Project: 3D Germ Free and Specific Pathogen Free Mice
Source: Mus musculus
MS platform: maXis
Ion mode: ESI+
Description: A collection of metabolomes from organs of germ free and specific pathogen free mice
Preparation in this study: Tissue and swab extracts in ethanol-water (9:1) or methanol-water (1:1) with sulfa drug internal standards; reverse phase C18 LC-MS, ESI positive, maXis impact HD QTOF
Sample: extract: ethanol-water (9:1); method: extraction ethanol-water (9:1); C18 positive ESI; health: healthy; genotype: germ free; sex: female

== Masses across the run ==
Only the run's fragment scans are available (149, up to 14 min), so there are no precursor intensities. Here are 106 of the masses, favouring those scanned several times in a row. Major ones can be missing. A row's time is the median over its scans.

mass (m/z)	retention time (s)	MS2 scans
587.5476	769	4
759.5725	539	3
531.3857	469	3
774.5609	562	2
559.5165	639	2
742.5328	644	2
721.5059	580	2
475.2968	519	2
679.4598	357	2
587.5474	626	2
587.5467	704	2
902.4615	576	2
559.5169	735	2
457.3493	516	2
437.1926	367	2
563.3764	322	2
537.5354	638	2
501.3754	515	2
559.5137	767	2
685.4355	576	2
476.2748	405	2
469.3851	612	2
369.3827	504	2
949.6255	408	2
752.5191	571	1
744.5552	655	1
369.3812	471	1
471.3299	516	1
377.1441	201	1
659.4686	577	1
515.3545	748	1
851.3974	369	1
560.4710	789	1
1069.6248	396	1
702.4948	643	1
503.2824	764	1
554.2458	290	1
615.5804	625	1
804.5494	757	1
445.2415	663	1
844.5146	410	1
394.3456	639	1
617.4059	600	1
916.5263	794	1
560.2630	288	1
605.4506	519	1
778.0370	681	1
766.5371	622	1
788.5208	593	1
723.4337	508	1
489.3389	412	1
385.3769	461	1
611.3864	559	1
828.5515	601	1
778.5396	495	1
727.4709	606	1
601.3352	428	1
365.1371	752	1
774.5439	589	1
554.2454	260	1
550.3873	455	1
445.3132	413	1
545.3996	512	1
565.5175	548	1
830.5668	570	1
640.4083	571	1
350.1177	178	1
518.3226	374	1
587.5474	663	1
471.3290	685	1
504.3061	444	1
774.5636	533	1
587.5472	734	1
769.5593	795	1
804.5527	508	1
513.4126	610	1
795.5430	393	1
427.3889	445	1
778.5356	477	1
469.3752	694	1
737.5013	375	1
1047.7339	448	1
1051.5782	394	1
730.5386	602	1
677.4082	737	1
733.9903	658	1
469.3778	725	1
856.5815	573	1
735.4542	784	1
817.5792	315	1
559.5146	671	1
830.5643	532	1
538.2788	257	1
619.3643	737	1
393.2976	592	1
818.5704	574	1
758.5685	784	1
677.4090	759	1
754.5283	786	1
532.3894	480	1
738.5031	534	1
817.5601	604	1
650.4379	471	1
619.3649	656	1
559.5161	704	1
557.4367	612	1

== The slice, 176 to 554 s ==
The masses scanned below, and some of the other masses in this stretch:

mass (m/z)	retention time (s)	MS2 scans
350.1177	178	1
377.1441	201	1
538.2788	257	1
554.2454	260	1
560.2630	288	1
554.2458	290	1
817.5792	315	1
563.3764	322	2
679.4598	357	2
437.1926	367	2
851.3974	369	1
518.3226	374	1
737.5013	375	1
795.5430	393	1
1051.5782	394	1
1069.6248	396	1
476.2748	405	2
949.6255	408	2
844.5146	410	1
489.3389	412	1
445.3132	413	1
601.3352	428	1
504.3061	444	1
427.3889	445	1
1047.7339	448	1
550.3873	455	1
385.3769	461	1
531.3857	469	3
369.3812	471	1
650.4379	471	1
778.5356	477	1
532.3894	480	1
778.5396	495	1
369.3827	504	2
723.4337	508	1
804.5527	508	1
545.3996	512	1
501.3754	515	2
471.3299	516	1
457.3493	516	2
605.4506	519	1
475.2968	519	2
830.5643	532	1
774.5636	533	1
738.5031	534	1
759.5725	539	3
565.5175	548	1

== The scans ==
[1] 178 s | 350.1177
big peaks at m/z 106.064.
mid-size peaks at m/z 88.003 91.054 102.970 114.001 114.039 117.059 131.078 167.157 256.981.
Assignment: Tentatively Ampicillin, CC1(C)SC2C(NC(=O)C(N)c3ccccc3)C(=O)N2C1C(=O)O or a related isomer (C16H19N3O4S, [M+H]+). Likely class: Lactams.
Peaks: 88.003 C2H2NO3+; 91.054 C7H7+; 106.064 C7H8N+; 114.001 C4H4NOS+

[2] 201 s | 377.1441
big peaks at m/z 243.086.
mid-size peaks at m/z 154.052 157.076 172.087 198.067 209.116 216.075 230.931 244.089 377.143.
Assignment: [M+H]+ of C17H20N4O6; best candidate, uncertain: Riboflavin, Cc1cc2nc3c(=O)[nH]c(=O)nc-3n(CC(O)C(O)C(O)CO)c2cc1C. Likely class: Pteridines and derivatives.
Peaks: 157.076 C10H9N2+; 172.087 C10H10N3+; 198.067 C11H8N3O+; 216.075 C8H12N2O5+•; 377.143 C17H21N4O6+ precursor
Ranked candidates for C17H20N4O6 [M+H]+: Riboflavin, Cc1cc2nc3c(=O)[nH]c(=O)nc-3n(CC(O)C(O)C(O)CO)c2cc1C 0.56; Cc1ccc2c(nc3c(=O)[nH]c(=O)nc-3n2CC(O)C(O)C(O)CO)c1C 0.07; Cc1cc2nc3c(=O)n(O)c(=O)nc-3n(CC(O)C(O)CCO)c2cc1C (in silico) 0.03; something else 0.34

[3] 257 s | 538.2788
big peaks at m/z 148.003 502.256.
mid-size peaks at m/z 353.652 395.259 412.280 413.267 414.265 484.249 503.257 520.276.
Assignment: Likely formula C26H45NO7S ([M+Na]+, ion C26H45NNaO7S+). Likely class: Steroids and steroid derivatives.
Peaks: 395.259 C21H40NaO3S+; 413.267 C24H38NaO4+

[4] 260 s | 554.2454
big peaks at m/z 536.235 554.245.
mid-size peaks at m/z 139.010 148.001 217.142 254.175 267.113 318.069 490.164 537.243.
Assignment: Ranked ion formulas (unconfirmed): C27H35F3N3O6+ 0.11. Mass differences fit H2O to 536.235.

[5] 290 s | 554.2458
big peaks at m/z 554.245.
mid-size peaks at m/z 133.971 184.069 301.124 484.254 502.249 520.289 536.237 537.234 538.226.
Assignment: Best formula C26H32FN9O2S as [M+H]+; not identified further.
Peaks: 133.971 C3HFNO2S+; 536.237 C26H31FN9OS+ loss of H2O; 538.226 C26H31FN8O2S+•; 554.245 C26H33FN9O2S+ precursor

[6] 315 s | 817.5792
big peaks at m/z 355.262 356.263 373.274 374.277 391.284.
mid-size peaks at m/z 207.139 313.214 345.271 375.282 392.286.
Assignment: Ion formula C48H81O10+; adduct and structure open.
Peaks: 355.262 C24H35O2+; 373.274 C24H37O3+; 391.284 C24H39O4+

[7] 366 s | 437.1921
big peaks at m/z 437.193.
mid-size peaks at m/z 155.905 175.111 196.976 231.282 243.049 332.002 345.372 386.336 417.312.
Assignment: Best ion formula, uncertain: C24H30NaO6+. This scan alone may not settle the call.

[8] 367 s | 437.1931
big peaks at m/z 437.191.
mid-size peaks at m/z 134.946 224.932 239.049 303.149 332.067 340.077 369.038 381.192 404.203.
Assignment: Best ion formula, uncertain: C24H30NaO6+. This scan alone may not settle the call.

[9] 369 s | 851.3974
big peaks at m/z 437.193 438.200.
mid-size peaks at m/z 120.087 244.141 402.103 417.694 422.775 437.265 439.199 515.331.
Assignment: Best ion formula, uncertain: C48H60NaO12+. This scan alone may not settle the call.
Peaks: 437.265 C26H38NaO4+

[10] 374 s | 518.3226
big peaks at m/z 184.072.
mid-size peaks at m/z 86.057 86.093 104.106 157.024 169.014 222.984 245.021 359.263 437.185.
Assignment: Level 3: LPC 18:3 | C26H48NO7P | [M+H]+.
Peaks: 104.106 C5H14NO+; 245.021 C9H10O6P+

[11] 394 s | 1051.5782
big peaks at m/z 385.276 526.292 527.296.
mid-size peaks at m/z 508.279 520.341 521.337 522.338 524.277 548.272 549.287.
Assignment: Best ion formula, uncertain: C54H89N2O14P2+. This scan alone may not settle the call. Some main peaks are unassigned, so the spectrum may be mixed.

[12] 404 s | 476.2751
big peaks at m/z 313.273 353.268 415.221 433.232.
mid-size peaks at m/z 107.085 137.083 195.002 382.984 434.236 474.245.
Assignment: Probably LPE 16:0, C21H44NO7P, as [M+Na]+.
Peaks: 107.085 C8H11+; 137.083 C8H11NO+•; 195.002 C3H9NaO6P+; 313.273 C19H37O3+; 415.221 C19H37NaO6P+ loss of C2H7NO; 433.232 C19H39NaO7P+ loss of C2H5N

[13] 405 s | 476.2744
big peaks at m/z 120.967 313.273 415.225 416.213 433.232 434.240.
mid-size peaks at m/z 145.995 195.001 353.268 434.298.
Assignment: Tentatively the lipid LPE 16:0 (C21H44NO7P, [M+Na]+).

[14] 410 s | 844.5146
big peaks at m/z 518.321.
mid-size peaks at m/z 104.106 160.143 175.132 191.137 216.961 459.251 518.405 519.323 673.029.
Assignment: Small ions: 160.143 C7H18N3O+, 104.106 C5H14NO+.

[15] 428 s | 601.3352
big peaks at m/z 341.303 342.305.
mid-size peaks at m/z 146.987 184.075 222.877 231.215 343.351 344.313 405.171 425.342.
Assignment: Tentatively the lipid LPI 18:0 (C27H53O12P, [M+H]+). This scan alone may not settle the call.
Peaks: 341.303 C21H41O3+

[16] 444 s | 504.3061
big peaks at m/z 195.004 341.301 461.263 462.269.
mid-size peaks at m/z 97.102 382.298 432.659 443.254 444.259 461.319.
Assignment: Probably LPE 18:0, C23H48NO7P, as [M+Na]+.

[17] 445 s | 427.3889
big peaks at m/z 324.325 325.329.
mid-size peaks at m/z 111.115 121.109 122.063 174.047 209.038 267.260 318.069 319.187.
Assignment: Likely formula C25H50N2O3 ([M+H]+, ion C25H51N2O3+).
Peaks: 324.325 C21H42NO+
Ranked candidates for C25H50N2O3 [M+H]+: carboxymethyl-dimethyl-[3-(octadecanoylamino)propyl]azanium, CCCCCCCCCCCCCCCCCC(=O)NCCC[N+](C)(C)CC(=O)[O-] 0.26; CC(C)CCCCCCCCCCCCCCC(=O)NCCC[N+](C)(C)CC(=O)[O-] 0.05; something else 0.69

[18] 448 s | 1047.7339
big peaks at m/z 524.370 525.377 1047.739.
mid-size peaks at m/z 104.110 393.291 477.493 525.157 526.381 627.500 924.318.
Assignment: Ion formula C52H109N2O14P2+; adduct and structure open. This scan alone may not settle the call. Some main peaks are unassigned, so the spectrum may be mixed.

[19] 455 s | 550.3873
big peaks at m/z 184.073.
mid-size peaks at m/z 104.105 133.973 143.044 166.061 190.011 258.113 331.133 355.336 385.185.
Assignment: Probably LPC 20:1, C28H56NO7P, as [M+H]+.

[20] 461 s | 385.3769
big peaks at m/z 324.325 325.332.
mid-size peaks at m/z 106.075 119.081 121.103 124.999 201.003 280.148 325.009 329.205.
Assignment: Best ion formula, uncertain: C23H49N2O2+. This scan alone may not settle the call.

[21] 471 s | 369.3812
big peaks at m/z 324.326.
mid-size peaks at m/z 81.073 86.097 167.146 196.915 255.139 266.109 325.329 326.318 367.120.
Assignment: Likely Stearamidopropyl dimethylamine, CCCCCCCCCCCCCCCCCC(=O)NCCCN(C)C or a close isomer (C23H48N2O, [M+H]+). Likely class: Fatty Acyls. This scan alone may not settle the call.
Peaks: 86.097 C5H12N+; 324.326 C21H42NO+ loss of C2H7N

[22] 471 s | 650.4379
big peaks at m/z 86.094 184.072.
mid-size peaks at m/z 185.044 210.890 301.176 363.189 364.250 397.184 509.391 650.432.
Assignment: Likely formula C33H64NO9P ([M+H]+, ion C33H65NO9P+). Likely class: Glycerophospholipids.
Peaks: 184.072 C5H15NO4P+; 185.044 C8H9O5+; 301.176 C12H30O6P+; 650.432 C33H65NO9P+ precursor

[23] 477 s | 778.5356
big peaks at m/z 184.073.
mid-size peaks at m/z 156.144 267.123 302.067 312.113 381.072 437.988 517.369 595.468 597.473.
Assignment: Level 3: PC 36:6 | C44H76NO8P | [M+H]+.
Peaks: 184.073 C5H15NO4P+; 267.123 C14H19O5+; 381.072 C17H18O8P+; 517.369 C31H52NO3P+•; 595.468 C32H68O7P+

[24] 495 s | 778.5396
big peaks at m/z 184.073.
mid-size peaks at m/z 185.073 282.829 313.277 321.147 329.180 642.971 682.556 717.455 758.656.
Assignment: Fragments are those of a phosphatidylcholine. Mass fits PC 36:6, C44H76NO8P, as [M+H]+.
Peaks: 184.073 C5H15NO4P+; 313.277 C22H35N+•

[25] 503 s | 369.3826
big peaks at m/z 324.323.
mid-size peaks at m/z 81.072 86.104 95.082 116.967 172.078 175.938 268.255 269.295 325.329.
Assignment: Ion formula C23H49N2O+; adduct and structure open. This scan alone may not settle the call.

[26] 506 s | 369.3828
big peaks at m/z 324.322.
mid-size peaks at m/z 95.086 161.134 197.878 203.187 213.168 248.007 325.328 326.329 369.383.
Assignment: Best ion formula, uncertain: C23H49N2O+. Some main peaks are unassigned, so the spectrum may be mixed.

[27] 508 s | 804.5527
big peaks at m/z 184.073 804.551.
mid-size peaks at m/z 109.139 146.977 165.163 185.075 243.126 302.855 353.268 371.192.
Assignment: Lipid PC 38:7 (C46H78NO8P, [M+H]+); chains and positions are not fixed.
Peaks: 165.163 C12H21+; 184.073 C5H15NO4P+; 353.268 C21H37O4+; 804.551 C46H79NO8P+ precursor

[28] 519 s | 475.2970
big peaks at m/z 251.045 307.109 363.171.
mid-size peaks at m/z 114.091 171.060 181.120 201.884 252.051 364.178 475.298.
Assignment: Best ion formula, uncertain: C28H44O4P+.

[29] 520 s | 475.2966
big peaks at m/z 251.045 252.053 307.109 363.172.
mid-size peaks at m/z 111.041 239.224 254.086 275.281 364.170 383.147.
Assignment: Best ion formula, uncertain: C28H44O4P+. Likely class: Organic phosphoric acids and derivatives.
Peaks: 251.045 C12H12O4P+; 252.053 C12H13O4P+•; 307.109 C16H20O4P+; 363.172 C20H28O4P+
Ranked candidates for C28H43O4P [M+H]+: CC(C)(C)CC(C)(C)c1ccc(OP(=O)(O)Oc2ccc(C(C)(C)CC(C)(C)C)cc2)cc1 0.29; bis(4-tert-butylphenyl) 2-ethylhexyl phosphate, CCCCC(CC)COP(=O)(Oc1ccc(C(C)(C)C)cc1)Oc1ccc(C(C)(C)C)cc1 0.08; bis(2,4-ditert-butylphenyl) hydrogen phosphate, CC(C)(C)c1ccc(OP(=O)(O)Oc2ccc(C(C)(C)C)cc2C(C)(C)C)c(C(C)(C)C)c1 0.08; bis(4-octylphenyl) hydrogen phosphate, CCCCCCCCc1ccc(OP(=O)(O)Oc2ccc(CCCCCCCC)cc2)cc1 0.07; something else 0.48

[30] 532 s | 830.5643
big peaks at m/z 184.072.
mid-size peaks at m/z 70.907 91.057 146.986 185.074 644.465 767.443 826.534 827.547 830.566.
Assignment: Tentatively the lipid PC 40:8 (C48H80NO8P, [M+H]+).
Peaks: 184.072 C5H15NO4P+; 644.465 C35H67NO7P+; 830.566 C48H81NO8P+ precursor

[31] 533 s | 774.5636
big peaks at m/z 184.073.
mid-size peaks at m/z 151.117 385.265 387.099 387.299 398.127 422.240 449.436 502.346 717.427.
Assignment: Likely formula C42H80NO9P ([M+H]+, ion C42H81NO9P+). Likely class: Glycerophospholipids.
Peaks: 184.073 C5H15NO4P+; 449.436 C30H57O2+

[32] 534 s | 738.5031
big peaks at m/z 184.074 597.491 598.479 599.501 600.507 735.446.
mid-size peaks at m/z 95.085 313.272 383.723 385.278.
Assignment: Best ion formula, uncertain: C41H73NO8P+.

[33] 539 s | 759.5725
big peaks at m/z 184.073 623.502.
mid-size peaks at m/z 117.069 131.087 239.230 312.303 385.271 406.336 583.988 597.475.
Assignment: Best ion formula, uncertain: C42H81NO8P+. What was isolated is the M+1 isotope of that ion.

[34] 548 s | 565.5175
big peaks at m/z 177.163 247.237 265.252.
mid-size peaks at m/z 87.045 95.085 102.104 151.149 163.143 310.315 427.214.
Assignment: Best ion formula, uncertain: C36H69O4+. Some main peaks are unassigned, so the spectrum may be mixed.

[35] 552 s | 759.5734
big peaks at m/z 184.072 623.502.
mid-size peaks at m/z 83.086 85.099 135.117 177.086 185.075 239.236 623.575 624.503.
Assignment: Best ion formula, uncertain: C42H81NO8P+. What was isolated is the M+1 isotope of that ion.

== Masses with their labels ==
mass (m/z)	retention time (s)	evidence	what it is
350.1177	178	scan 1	tentatively Ampicillin or an isomer, C16H19N3O4S [M+H]+
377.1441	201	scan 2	tentatively Riboflavin, C17H20N4O6 [M+H]+
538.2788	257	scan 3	probably C26H45NO7S [M+Na]+
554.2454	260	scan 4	unassigned
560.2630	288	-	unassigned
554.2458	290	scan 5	probably C26H32FN9O2S [M+H]+
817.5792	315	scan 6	C48H81O10+
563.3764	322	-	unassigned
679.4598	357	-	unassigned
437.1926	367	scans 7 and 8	tentatively C24H30NaO6+
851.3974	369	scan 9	tentatively C48H60NaO12+
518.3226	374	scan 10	LPC 18:3, C26H48NO7P [M+H]+
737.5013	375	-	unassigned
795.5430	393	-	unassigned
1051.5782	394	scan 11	tentatively C54H89N2O14P2+ (the spectrum may be mixed)
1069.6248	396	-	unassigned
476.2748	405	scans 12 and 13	likely LPE 16:0, C21H44NO7P [M+Na]+
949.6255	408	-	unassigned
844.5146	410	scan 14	unassigned
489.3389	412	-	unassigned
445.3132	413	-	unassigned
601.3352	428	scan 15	tentatively LPI 18:0, C27H53O12P [M+H]+
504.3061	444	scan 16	likely LPE 18:0, C23H48NO7P [M+Na]+
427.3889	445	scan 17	probably C25H50N2O3 [M+H]+
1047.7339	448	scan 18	probably C52H109N2O14P2+ (the spectrum may be mixed)
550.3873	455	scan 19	likely LPC 20:1, C28H56NO7P [M+H]+
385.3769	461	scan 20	tentatively C23H49N2O2+
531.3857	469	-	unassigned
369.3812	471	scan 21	likely Stearamidopropyl dimethylamine or an isomer, C23H48N2O [M+H]+, usually a lab contaminant
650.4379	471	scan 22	probably C33H64NO9P [M+H]+
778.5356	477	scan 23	PC 36:6, C44H76NO8P [M+H]+
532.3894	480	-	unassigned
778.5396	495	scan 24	PC 36:6, C44H76NO8P [M+H]+
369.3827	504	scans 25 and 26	probably C23H49N2O+
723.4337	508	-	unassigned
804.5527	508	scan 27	PC 38:7, C46H78NO8P [M+H]+
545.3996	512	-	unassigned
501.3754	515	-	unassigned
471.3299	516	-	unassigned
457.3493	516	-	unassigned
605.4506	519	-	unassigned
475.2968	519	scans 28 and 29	tentatively C28H44O4P+
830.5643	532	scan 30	tentatively PC 40:8, C48H80NO8P [M+H]+
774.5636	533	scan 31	probably C42H80NO9P [M+H]+
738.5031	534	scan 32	tentatively C41H73NO8P+
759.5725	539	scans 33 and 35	perhaps an isotope peak of C42H81NO8P+
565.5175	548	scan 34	tentatively C36H69O4+ (the spectrum may be mixed)